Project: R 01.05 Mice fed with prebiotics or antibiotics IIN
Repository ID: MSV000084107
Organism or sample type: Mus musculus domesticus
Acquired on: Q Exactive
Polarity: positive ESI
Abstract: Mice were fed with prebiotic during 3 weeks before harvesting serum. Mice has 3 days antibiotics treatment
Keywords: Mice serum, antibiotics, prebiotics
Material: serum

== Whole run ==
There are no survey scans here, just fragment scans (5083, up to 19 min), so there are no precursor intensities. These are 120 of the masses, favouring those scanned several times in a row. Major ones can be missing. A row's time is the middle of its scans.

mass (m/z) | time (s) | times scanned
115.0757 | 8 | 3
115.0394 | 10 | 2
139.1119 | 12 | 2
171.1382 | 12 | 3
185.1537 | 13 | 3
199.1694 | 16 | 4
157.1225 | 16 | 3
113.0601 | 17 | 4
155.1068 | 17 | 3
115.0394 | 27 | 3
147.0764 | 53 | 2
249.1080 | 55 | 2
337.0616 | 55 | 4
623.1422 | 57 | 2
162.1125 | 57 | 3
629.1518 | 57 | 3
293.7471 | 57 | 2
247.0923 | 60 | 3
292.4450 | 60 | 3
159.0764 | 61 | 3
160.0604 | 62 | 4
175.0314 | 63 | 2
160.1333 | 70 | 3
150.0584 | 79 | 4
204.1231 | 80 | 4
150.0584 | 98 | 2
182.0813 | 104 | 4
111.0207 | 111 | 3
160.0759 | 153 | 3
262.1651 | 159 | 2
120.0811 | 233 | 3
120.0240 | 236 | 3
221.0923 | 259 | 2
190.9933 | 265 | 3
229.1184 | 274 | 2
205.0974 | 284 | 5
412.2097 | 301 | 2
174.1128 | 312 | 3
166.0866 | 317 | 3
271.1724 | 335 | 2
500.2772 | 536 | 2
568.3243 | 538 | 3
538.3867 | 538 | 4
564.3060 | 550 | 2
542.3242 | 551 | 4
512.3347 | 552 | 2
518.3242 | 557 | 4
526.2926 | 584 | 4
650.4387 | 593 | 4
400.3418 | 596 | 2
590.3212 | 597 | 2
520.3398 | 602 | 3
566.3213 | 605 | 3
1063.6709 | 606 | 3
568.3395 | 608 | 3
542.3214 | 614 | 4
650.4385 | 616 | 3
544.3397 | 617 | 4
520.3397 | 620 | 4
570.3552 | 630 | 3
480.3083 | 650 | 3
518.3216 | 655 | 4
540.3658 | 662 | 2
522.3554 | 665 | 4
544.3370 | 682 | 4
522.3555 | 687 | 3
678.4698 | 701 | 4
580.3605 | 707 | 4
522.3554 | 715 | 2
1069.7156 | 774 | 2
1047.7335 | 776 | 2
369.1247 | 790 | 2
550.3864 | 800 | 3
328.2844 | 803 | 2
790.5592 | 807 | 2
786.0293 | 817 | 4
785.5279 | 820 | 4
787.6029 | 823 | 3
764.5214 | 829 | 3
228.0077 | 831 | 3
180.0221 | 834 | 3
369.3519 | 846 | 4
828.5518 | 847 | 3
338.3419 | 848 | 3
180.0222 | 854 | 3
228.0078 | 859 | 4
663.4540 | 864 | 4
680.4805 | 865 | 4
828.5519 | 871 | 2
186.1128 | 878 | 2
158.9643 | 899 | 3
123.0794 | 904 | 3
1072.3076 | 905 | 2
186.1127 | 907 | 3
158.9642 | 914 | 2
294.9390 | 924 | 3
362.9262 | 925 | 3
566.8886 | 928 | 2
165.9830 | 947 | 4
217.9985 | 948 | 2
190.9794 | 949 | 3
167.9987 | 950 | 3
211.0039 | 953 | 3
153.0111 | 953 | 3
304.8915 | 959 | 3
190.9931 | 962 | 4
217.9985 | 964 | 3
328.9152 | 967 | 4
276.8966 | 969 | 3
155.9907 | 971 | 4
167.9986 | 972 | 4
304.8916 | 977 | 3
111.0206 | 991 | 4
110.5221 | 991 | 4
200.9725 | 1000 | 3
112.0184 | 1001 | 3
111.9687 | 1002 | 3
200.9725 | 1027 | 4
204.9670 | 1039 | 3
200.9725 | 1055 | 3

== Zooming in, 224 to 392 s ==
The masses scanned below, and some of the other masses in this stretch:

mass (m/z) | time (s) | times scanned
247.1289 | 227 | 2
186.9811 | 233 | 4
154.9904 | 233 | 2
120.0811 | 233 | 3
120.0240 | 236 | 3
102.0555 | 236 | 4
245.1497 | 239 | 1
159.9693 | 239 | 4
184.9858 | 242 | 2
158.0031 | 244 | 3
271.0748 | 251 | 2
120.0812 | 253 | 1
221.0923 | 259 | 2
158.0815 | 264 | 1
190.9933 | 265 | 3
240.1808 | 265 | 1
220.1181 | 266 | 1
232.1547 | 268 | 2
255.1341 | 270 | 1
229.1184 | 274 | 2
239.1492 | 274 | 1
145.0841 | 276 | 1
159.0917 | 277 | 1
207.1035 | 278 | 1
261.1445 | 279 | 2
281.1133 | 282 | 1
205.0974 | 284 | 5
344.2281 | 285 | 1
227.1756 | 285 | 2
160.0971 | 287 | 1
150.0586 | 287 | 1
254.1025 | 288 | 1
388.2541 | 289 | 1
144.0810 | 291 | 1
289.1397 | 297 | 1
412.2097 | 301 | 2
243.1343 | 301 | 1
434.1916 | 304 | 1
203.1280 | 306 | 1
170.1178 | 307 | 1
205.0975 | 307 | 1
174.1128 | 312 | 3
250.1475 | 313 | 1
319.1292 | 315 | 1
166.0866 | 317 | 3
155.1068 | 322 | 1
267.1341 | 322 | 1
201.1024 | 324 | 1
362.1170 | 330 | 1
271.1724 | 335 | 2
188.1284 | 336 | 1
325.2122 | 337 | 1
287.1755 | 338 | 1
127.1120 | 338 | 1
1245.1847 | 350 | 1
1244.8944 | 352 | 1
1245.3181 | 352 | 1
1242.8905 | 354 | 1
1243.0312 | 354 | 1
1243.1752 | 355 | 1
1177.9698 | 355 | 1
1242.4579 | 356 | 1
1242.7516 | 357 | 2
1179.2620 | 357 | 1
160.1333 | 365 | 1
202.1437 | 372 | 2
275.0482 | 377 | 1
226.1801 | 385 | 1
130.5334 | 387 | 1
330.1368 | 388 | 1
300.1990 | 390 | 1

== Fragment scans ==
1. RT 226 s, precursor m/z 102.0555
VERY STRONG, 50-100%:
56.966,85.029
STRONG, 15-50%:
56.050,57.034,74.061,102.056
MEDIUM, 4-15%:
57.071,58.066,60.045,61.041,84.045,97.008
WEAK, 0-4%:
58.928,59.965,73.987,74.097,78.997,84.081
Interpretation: Ion C4H8NO2+, likely [M+H]+ of C4H7NO2; structure open.
Fragment ions:
- m/z 56.050 C3H6N+ loss of CH2O2
- m/z 57.034 C3H5O+ loss of CH3NO
- m/z 58.066 C3H8N+ loss of CO2
- m/z 60.045 C2H6NO+ loss of C2H2O
- m/z 74.061 C3H8NO+ loss of CO
- m/z 84.045 C4H6NO+ loss of H2O
- m/z 85.029 C4H5O2+ loss of NH3
- m/z 102.056 precursor
Possible structures for C4H7NO2 [M+H]+ (probability):
- Acetoacetamide, CC(=O)CC(N)=O 0.27
- not listed 0.73

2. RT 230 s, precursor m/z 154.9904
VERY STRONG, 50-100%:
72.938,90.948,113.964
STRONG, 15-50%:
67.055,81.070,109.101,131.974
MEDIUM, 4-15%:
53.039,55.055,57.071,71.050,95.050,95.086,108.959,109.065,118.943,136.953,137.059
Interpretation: Likely iron adduct ion: FeC4H7N2O+.

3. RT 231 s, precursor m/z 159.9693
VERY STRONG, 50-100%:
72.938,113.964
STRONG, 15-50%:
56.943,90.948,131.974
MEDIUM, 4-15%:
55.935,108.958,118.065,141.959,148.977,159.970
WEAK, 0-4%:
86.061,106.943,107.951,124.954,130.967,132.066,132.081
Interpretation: Likely inorganic or metal-containing ion.

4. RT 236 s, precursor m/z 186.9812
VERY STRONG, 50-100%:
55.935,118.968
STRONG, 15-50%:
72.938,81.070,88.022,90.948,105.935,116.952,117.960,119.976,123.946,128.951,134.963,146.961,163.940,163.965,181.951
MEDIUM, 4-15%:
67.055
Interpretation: Likely inorganic or metal-containing ion.

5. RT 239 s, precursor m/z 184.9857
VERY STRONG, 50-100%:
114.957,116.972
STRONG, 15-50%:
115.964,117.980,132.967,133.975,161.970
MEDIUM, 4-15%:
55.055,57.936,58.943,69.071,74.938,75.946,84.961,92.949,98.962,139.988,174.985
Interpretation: Likely inorganic or metal-containing ion.

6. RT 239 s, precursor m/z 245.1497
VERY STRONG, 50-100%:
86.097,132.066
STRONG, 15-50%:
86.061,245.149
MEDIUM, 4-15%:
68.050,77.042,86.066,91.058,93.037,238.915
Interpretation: Tentatively CC(C)CC(N)C(=O)N1CC(O)CC1C(=O)O or a related isomer (C11H20N2O4, [M+H]+).
Fragment ions:
- m/z 68.050 C4H6N+
- m/z 86.061 C4H8NO+
- m/z 86.097 C5H12N+
- m/z 132.066 C5H10NO3+
- m/z 245.149 precursor

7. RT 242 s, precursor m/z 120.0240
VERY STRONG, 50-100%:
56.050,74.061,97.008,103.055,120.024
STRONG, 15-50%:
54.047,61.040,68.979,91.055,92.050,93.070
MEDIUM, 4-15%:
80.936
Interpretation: Formula: undetermined. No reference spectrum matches.

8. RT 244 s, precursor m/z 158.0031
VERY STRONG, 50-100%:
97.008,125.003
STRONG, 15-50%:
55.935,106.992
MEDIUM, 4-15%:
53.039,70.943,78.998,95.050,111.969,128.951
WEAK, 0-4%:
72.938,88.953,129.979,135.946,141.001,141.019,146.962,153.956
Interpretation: Formula: undetermined. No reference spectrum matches.

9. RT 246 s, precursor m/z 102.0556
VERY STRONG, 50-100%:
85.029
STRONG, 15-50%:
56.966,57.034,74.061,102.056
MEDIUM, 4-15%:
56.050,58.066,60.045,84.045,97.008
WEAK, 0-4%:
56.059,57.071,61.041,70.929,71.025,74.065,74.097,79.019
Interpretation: Ion C4H8NO2+, likely [M+H]+ of C4H7NO2; structure open.
Fragment ions:
- m/z 56.050 C3H6N+ loss of CH2O2
- m/z 57.034 C3H5O+ loss of CH3NO
- m/z 58.066 C3H8N+ loss of CO2
- m/z 60.045 C2H6NO+ loss of C2H2O
- m/z 74.061 C3H8NO+ loss of CO
- m/z 84.045 C4H6NO+ loss of H2O
- m/z 85.029 C4H5O2+ loss of NH3
- m/z 102.056 precursor
Possible structures for C4H7NO2 [M+H]+ (probability):
- Acetoacetamide, CC(=O)CC(N)=O 0.27
- not listed 0.73

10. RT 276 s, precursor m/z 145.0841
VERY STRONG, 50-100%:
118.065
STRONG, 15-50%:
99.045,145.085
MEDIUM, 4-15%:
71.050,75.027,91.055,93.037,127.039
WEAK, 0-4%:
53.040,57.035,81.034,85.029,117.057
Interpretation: Formula: undetermined. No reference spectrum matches.

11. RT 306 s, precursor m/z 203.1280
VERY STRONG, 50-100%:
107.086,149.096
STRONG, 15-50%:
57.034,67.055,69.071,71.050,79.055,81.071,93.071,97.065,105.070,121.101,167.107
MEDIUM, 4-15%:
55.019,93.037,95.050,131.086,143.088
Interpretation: Ion C10H19O4+, likely [M+H]+ of C10H18O4; structure open.
Fragment ions:
- m/z 55.019 C3H3O+
- m/z 57.034 C3H5O+
- m/z 67.055 C5H7+
- m/z 69.071 C5H9+
- m/z 71.050 C4H7O+
- m/z 79.055 C6H7+
- m/z 81.071 C6H9+
- m/z 93.071 C7H9+
- m/z 95.050 C6H7O+
- m/z 97.065 C6H9O+
- m/z 105.070 C8H9+
- m/z 107.086 C8H11+
- m/z 121.101 C9H13+
- m/z 131.086 C10H11+
- m/z 149.096 C10H13O+ loss of 3 H2O
- m/z 167.107 C10H15O2+ loss of 2 H2O

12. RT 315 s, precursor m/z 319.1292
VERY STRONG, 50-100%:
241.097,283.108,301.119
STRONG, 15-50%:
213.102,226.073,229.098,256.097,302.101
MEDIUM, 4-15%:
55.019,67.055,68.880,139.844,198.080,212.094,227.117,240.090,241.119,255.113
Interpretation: Ion C16H19N2O5+, likely [M+H]+ of C16H18N2O5; structure open.

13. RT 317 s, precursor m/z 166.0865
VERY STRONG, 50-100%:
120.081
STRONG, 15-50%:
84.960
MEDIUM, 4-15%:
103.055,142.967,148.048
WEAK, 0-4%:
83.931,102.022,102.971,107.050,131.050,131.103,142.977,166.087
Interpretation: Composition C9H12NO2+; not identified further. This scan alone may not settle the call.
Fragment ions:
- m/z 103.055 C8H7+ loss of CH5NO2
- m/z 120.081 C8H10N+ loss of CH2O2
- m/z 166.087 precursor
Possible structures for C9H8O2 [M+NH4]+ (probability):
- Cinnamic acid, O=C(O)C=Cc1ccccc1 0.26
- not listed 0.74

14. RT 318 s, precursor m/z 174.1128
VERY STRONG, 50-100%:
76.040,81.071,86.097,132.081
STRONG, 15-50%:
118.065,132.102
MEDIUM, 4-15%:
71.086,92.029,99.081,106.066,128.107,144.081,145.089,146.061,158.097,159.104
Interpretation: Ion C8H16NO3+, likely [M+H]+ of C8H15NO3; structure open.
Fragment ions:
- m/z 71.086 C5H11+
- m/z 76.040 C2H6NO2+ loss of C6H10O
- m/z 81.071 C6H9+ loss of C2H7NO3
- m/z 86.097 C5H12N+ loss of C3H4O3
- m/z 99.081 C6H11O+ loss of C2H5NO2
- m/z 106.066 C7H8N+
- m/z 128.107 C7H14NO+ loss of CH2O2
- m/z 132.102 C6H14NO2+ loss of C2H2O

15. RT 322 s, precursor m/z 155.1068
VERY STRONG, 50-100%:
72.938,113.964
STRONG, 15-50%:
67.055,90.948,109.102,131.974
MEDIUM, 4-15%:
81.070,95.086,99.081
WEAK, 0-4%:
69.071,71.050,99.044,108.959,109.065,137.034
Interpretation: Ion C9H15O2+, likely [M+H]+ of C9H14O2; structure open. Much of the strong signal is not assigned to this ion.

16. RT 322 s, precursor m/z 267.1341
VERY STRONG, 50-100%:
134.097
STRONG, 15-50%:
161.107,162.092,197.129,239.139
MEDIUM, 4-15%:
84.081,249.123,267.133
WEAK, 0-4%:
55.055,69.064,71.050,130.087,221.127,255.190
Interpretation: Ion C13H19N2O4+, likely [M+H]+ of C13H18N2O4; structure open.
Fragment ions:
- m/z 84.081 C5H10N+
- m/z 134.097 C9H12N+
- m/z 161.107 C10H13N2+
- m/z 162.092 C10H12NO+
- m/z 197.129 C10H17N2O2+ loss of C3H2O2
- m/z 267.133 precursor
Possible structures for C13H18N2O4 [M+H]+ (probability):
- CC(=O)NC(CCCCn1cccc1C=O)C(=O)O (in silico) 0.19
- not listed 0.81

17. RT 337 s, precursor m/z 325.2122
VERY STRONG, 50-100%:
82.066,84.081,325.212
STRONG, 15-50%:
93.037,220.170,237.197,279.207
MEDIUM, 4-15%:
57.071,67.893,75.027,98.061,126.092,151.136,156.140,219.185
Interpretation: Composition C17H29N2O4+; not identified further.
Fragment ions:
- m/z 57.071 C4H9+
- m/z 82.066 C5H8N+
- m/z 84.081 C5H10N+
- m/z 98.061 C5H8NO+
- m/z 126.092 C7H12NO+
- m/z 156.140 C9H18NO+
- m/z 220.170 C14H22NO+
- m/z 237.197 C14H25N2O+ loss of C3H4O3
- m/z 279.207 C16H27N2O2+ loss of CH2O2
- m/z 325.212 precursor

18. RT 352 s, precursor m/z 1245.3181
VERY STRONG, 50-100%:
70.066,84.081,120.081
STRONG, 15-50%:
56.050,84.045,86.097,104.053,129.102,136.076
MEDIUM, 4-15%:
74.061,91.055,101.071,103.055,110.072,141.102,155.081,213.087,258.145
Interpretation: Formula: undetermined. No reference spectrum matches.

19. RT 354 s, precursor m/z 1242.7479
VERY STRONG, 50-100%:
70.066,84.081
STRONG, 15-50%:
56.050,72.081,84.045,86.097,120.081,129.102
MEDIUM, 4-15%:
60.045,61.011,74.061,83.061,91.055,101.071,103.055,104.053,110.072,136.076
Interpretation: Formula: undetermined. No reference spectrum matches.

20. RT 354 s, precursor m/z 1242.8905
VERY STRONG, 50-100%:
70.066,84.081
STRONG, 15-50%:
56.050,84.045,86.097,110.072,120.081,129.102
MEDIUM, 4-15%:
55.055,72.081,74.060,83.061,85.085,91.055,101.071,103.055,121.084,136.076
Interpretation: Formula: undetermined. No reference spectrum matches.

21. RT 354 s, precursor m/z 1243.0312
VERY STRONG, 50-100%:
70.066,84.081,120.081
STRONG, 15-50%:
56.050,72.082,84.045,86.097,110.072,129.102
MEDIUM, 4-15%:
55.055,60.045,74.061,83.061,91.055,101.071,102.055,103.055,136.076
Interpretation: Formula: undetermined. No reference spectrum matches.

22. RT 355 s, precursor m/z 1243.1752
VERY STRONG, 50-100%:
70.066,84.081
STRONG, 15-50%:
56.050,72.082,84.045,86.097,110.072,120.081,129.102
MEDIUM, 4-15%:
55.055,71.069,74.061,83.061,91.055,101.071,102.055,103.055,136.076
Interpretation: Formula: undetermined. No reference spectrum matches.

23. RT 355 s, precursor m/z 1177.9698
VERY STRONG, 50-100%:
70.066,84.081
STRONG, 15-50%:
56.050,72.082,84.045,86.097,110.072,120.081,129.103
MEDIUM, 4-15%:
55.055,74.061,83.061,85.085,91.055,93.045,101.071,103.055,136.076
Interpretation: Formula: undetermined. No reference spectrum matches.

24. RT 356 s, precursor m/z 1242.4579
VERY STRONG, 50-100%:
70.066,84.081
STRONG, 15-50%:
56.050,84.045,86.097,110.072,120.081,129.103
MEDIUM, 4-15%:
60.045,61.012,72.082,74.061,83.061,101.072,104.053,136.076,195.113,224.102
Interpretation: Formula: undetermined. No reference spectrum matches.

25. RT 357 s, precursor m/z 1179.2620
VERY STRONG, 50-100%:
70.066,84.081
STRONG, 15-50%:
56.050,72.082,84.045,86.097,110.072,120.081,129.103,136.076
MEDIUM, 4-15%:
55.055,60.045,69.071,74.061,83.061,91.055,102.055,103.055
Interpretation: Formula: undetermined. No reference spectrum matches.

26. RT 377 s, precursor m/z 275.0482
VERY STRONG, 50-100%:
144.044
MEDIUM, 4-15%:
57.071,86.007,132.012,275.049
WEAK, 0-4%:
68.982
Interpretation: Ion C13H11N2O3S+, likely [M+H]+ of C13H10N2O3S; structure open.
Fragment ions:
- m/z 86.007 C3H4NS+
- m/z 132.012 C4H6NO2S+
- m/z 144.044 C9H6NO+
- m/z 275.049 precursor
Possible structures for C13H10N2O3S [M+H]+ (probability):
- Indolokine A4, O=C(C1=NC(C(=O)O)CS1)c1c[nH]c2ccccc12 0.49
- not listed 0.51

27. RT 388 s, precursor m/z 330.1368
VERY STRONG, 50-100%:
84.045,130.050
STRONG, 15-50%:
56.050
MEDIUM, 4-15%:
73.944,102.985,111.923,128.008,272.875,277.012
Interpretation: Tentative formulas, best first: C15H24NO5S+, score 0.80. Top candidate: [M+H]+ of C15H23NO5S. Assuming C15H24NO5S+: fragments: 130.050 C5H8NO3+, 102.985 C3H3O2S+, 84.045 C4H6NO+, 56.050 C3H6N+. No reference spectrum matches.

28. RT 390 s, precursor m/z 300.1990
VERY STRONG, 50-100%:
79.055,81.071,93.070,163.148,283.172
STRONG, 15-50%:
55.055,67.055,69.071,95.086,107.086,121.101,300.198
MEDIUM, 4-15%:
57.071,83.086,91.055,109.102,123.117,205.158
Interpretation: Composition C16H30NO2S+; not identified further.
Fragment ions:
- m/z 55.055 C4H7+
- m/z 57.071 C4H9+
- m/z 67.055 C5H7+
- m/z 69.071 C5H9+
- m/z 79.055 C6H7+
- m/z 81.071 C6H9+
- m/z 83.086 C6H11+
- m/z 91.055 C7H7+
- m/z 93.070 C7H9+
- m/z 95.086 C7H11+
- m/z 107.086 C8H11+
- m/z 109.102 C8H13+
- m/z 121.101 C9H13+
- m/z 123.117 C9H15+
- m/z 163.148 C12H19+
- m/z 300.198 precursor

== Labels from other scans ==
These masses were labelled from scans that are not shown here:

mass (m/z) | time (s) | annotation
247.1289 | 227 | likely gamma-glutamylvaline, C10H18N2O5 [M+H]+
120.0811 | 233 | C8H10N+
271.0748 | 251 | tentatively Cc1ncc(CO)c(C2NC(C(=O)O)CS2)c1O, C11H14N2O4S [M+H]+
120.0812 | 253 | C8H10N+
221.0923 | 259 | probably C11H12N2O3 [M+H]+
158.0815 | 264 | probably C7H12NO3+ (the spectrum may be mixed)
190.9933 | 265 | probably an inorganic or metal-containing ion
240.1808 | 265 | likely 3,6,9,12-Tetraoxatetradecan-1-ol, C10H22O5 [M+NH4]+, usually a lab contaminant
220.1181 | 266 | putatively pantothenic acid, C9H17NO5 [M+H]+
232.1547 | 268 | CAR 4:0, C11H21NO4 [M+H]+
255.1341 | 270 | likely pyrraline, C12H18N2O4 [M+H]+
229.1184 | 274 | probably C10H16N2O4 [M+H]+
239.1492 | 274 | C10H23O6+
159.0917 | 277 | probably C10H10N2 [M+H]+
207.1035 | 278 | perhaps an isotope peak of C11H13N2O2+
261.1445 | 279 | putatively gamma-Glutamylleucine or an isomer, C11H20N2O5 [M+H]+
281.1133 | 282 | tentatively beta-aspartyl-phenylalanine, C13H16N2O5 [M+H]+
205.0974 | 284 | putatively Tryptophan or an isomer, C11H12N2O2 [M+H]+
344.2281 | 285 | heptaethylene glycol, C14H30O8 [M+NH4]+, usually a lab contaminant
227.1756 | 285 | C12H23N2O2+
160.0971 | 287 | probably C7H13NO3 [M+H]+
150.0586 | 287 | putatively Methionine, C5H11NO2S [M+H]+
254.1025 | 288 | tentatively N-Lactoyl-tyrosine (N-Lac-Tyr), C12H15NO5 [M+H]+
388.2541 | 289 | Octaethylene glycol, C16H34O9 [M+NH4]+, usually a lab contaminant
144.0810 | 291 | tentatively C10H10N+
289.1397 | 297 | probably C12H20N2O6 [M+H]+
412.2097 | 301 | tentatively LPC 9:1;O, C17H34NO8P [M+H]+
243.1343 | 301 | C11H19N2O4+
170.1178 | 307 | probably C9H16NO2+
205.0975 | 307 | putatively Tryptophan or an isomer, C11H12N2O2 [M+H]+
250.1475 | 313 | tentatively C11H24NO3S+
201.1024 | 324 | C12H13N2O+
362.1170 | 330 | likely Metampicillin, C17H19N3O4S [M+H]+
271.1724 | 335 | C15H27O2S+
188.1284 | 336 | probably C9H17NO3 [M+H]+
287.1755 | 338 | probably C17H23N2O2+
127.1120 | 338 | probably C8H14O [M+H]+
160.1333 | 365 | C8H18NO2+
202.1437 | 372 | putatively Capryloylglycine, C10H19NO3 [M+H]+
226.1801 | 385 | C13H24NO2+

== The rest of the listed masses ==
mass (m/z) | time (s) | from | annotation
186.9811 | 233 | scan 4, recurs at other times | probably an inorganic or metal-containing ion (perhaps background, or a peak's tail)
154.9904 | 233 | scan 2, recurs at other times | probably an iron adduct ion (perhaps background, or a peak's tail)
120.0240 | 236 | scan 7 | unassigned
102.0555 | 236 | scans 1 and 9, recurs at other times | probably C4H7NO2 [M+H]+ (perhaps background, or a peak's tail)
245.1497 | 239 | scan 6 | tentatively CC(C)CC(N)C(=O)N1CC(O)CC1C(=O)O or an isomer, C11H20N2O4 [M+H]+
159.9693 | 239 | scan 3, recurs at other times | probably an inorganic or metal-containing ion (perhaps background, or a peak's tail)
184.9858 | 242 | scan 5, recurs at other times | probably an inorganic or metal-containing ion (perhaps background, or a peak's tail)
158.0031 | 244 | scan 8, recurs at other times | unassigned (perhaps background, or a peak's tail)
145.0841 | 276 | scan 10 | unassigned
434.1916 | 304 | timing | probably [M+Na]+ of the molecule that gives 412.2097 (tentatively LPC 9:1;O)
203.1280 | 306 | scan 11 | probably C10H18O4 [M+H]+
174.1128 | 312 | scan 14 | probably C8H15NO3 [M+H]+
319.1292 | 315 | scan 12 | probably C16H18N2O5 [M+H]+
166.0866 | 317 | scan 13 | probably C9H12NO2+
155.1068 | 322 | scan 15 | probably C9H14O2 [M+H]+ (the spectrum may be mixed)
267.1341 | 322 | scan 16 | probably C13H18N2O4 [M+H]+
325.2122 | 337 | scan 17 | C17H29N2O4+
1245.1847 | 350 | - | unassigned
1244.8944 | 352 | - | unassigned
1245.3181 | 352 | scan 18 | unassigned
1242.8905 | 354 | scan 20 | unassigned
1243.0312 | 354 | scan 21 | unassigned
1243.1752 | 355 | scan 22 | unassigned
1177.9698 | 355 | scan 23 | unassigned
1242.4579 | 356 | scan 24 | unassigned
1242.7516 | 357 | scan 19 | unassigned
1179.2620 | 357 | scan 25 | unassigned
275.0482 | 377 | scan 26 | probably C13H10N2O3S [M+H]+
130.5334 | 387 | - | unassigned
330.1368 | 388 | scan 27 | unassigned
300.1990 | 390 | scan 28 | C16H30NO2S+

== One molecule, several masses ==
- At 301 s, 2 masses probably come from one molecule, tentatively LPC 9:1;O (C17H34NO8P): 412.2097 [M+H]+ and 434.1916 [M+Na]+.